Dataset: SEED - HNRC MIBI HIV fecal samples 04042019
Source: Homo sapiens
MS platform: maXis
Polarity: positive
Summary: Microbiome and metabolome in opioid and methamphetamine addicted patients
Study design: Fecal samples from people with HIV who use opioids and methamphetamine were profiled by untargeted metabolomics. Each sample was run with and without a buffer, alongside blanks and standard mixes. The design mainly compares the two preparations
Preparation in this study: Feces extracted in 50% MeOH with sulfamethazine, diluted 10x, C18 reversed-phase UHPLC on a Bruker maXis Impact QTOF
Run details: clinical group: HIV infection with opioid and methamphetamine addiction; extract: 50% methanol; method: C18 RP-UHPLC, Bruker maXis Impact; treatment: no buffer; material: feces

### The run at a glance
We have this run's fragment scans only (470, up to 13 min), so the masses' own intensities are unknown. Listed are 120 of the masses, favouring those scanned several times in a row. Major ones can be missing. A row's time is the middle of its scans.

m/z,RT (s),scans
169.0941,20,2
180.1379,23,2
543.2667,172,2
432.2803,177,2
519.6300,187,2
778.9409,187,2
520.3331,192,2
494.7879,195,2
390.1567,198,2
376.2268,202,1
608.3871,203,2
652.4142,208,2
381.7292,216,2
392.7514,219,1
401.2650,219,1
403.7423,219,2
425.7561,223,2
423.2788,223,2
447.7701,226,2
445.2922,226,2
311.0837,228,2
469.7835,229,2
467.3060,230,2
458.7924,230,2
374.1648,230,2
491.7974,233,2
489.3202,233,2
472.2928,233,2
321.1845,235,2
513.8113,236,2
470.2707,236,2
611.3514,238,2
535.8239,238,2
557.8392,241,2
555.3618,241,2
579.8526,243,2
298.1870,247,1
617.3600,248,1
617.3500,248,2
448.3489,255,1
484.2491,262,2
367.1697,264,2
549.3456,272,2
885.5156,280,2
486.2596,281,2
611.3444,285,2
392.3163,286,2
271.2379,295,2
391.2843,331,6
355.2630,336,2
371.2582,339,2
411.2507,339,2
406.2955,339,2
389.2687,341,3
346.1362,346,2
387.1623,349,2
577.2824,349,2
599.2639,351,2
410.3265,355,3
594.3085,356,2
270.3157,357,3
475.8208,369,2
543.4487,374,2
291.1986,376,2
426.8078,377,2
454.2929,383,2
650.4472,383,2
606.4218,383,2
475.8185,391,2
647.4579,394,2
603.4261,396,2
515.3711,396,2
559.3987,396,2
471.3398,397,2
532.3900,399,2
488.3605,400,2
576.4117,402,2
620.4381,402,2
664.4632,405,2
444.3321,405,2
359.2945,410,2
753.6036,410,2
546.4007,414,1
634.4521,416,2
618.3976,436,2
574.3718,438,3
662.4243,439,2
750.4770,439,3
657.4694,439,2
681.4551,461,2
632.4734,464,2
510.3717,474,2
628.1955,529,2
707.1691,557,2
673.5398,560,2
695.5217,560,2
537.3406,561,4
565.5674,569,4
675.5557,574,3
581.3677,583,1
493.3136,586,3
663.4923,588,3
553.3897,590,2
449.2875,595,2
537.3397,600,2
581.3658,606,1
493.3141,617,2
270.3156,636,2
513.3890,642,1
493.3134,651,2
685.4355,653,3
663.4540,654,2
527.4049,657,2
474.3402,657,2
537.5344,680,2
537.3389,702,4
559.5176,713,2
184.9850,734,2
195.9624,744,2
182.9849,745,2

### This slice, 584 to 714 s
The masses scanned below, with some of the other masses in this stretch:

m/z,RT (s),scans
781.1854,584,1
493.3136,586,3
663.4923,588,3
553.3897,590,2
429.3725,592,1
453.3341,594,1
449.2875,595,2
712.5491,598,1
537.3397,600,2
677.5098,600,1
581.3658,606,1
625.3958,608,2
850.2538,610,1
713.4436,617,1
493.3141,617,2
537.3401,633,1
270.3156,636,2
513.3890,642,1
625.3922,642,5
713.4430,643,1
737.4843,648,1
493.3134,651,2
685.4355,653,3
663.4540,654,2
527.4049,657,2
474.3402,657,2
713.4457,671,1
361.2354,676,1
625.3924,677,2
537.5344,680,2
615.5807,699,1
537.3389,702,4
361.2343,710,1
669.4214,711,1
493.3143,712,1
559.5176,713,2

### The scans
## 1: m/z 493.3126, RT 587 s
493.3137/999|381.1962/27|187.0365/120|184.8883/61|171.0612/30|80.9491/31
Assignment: Tentative composition C26H46NaO7+. This ion alone may not settle the call.

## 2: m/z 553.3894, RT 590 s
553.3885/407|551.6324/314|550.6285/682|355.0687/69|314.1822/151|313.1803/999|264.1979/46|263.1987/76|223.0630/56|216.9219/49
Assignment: Tentative composition C30H58NaO5S+.

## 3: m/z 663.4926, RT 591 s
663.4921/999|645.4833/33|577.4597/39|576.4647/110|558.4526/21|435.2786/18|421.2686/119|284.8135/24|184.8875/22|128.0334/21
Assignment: Ion formula C36H68N2NaO7+; adduct and structure open. A better scan would help confirm this.

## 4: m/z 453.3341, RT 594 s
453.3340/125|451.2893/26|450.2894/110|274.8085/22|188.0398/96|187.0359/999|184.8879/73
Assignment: Tentative composition C28H46NaO3+. (p = 0.58).
Structure candidates for C28H46O3 [M+Na]+, most likely first: Cc1c(O)cc2c(c1C=O)OC(C)(CCCC(C)CCCC(C)CCCC(C)C)CC2, p=11% | Cc1cc(O)c(C=O)c2c1OC(C)(CCCC(C)CCCC(C)CCCC(C)C)CC2, p=10% | CC(=O)c1c(O)ccc2c1OC(C)(CCCC(C)CCCC(C)CCCC(C)C)CC2, p=6% | CC(=O)c1cc2c(cc1O)OC(C)(CCCC(C)CCCC(C)CCCC(C)C)CC2, p=4% | not listed, p=69%
Annotated peaks: 453.3340 = precursor | 187.0359 = C9H8NaO3+

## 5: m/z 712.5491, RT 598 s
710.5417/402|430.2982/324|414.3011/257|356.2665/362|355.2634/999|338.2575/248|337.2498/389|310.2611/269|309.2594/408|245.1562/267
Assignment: Tentative composition C44H74NO6+. A better scan would help confirm this.

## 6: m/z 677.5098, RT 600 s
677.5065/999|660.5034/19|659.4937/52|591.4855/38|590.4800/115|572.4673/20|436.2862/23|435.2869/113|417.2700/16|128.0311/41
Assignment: Likely formula C37H70N2O7 ([M+Na]+, ion C37H70N2NaO7+).

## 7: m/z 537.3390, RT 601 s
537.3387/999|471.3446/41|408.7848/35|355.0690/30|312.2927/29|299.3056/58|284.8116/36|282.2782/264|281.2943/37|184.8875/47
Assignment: Tentative composition C28H50NaO8+. This ion alone may not settle the call.

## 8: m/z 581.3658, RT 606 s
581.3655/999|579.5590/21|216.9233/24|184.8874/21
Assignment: Tentative composition C30H54NaO9+. This ion alone may not settle the call.

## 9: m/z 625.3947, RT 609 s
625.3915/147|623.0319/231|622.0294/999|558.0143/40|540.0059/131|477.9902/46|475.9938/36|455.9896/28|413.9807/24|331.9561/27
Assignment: Tentative composition C34H57O10+. The call may need more than this one scan. Much of the strong signal is not assigned to this ion.

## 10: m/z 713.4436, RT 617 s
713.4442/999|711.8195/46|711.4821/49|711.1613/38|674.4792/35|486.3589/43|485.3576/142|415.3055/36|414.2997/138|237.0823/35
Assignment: Tentative composition C36H66NaO12+. This ion alone may not settle the call.

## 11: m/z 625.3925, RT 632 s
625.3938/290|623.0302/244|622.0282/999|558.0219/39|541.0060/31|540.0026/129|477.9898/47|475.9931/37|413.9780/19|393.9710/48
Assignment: Ion formula C32H58NaO10+; adduct and structure open. This ion alone may not settle the call. Much of the strong signal is not assigned to this ion.

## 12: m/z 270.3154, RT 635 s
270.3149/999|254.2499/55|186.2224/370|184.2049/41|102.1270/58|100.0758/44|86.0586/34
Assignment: Ion formula C18H40N+; adduct and structure open. A better scan would help confirm this.

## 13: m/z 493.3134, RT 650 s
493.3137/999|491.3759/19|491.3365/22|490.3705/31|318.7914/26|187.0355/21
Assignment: Tentative composition C26H46NaO7+. This ion alone may not settle the call.

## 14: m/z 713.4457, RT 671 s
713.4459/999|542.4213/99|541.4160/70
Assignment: Likely formula C37H62N4O8 ([M+Na]+, ion C37H62N4NaO8+). A better scan would help confirm this. (p = 0.71).
Structure candidates for C37H62N4O8 [M+Na]+, most likely first: Veraguamide G, C=CCCCC1OC(=O)C(C(C)C)N(C)C(=O)C2CCCN2C(=O)C(C(C)CC)OC(=O)C(C(C)C)N(C)C(=O)C(C(C)C)N=C(O)C1C, p=42% | not listed, p=58%
Annotated peaks: 713.4459 = precursor | 542.4213 = C34H56NO4+

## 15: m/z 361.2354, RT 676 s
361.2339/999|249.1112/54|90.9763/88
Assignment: Tentative composition C20H34NaO4+. A better scan would help confirm this.

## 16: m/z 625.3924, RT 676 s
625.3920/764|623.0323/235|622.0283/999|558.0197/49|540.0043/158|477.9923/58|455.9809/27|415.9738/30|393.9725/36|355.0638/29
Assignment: Tentative composition C32H58NaO10+. This ion alone may not settle the call. Much of the strong signal is not assigned to this ion.

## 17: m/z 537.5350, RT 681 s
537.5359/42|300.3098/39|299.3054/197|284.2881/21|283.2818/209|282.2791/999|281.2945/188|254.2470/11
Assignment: Tentatively N-[2-(hexadecanoylamino)ethyl]hexadecanamide, CCCCCCCCCCCCCCCC(=O)NCCNC(=O)CCCCCCCCCCCCCCC or a related isomer (C34H68N2O2, [M+H]+). (p = 0.68).
Annotated peaks: 537.5359 = precursor | 299.3054 = C18H39N2O+ | 282.2791 = C18H36NO+ | 281.2945 = C18H37N2+

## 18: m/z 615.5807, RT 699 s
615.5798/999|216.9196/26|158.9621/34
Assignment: Reads as inorganic or metal-containing ion. A better scan would help confirm this. (p = 0.78)

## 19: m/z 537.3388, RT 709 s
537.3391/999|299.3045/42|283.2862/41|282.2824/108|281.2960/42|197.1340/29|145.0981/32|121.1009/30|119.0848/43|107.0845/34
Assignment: Low-mass fragments fit 121.1009 C9H13+, 119.0848 C9H11+, 107.0845 C8H11+.

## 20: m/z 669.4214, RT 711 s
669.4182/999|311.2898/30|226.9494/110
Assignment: Tentative composition C34H62NaO11+. This ion alone may not settle the call.

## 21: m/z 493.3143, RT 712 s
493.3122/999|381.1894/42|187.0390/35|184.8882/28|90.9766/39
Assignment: Tentative composition C26H46NaO7+. This ion alone may not settle the call.

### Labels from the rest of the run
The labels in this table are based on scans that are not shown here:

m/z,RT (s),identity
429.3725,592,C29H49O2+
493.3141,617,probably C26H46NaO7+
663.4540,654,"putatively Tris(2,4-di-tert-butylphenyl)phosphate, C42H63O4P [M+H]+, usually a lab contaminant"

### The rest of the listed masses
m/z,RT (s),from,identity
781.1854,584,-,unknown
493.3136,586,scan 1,tentatively C26H46NaO7+
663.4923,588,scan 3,probably C36H68N2NaO7+
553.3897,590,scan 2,tentatively C30H58NaO5S+
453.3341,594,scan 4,tentatively C28H46NaO3+
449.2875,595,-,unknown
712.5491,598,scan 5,tentatively C44H74NO6+
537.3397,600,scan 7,tentatively C28H50NaO8+
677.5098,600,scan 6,probably C37H70N2O7 [M+Na]+
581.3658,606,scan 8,tentatively C30H54NaO9+
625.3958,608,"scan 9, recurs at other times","tentatively C34H57O10+ (the spectrum may be mixed) (perhaps background, or a peak's tail)"
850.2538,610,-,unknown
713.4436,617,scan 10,tentatively C36H66NaO12+
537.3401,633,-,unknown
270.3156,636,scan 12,probably C18H40N+
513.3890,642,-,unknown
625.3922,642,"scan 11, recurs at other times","probably C32H58NaO10+ (the spectrum may be mixed) (perhaps background, or a peak's tail)"
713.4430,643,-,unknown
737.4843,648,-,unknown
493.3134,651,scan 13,tentatively C26H46NaO7+
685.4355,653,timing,"probably [M+Na]+ of the molecule that gives 663.4540 (putatively Tris(2,4-di-tert-butylphenyl)phosphate), usually a lab contaminant"
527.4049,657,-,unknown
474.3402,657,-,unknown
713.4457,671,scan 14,probably C37H62N4O8 [M+Na]+
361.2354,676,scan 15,tentatively C20H34NaO4+
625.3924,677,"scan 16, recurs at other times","tentatively C32H58NaO10+ (the spectrum may be mixed) (perhaps background, or a peak's tail)"
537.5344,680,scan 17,"tentatively N-[2-(hexadecanoylamino)ethyl]hexadecanamide or an isomer, C34H68N2O2 [M+H]+, usually a lab contaminant"
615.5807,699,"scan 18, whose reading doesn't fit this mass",unknown
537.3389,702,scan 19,unknown
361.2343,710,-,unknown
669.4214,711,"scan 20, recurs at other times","tentatively C34H62NaO11+ (perhaps background, or a peak's tail)"
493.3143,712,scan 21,tentatively C26H46NaO7+
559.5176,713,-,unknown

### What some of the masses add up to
- At 654 s, 2 masses probably come from one molecule, putatively Tris(2,4-di-tert-butylphenyl)phosphate (C42H63O4P), usually a lab contaminant: 663.4540 [M+H]+ and 685.4355 [M+Na]+.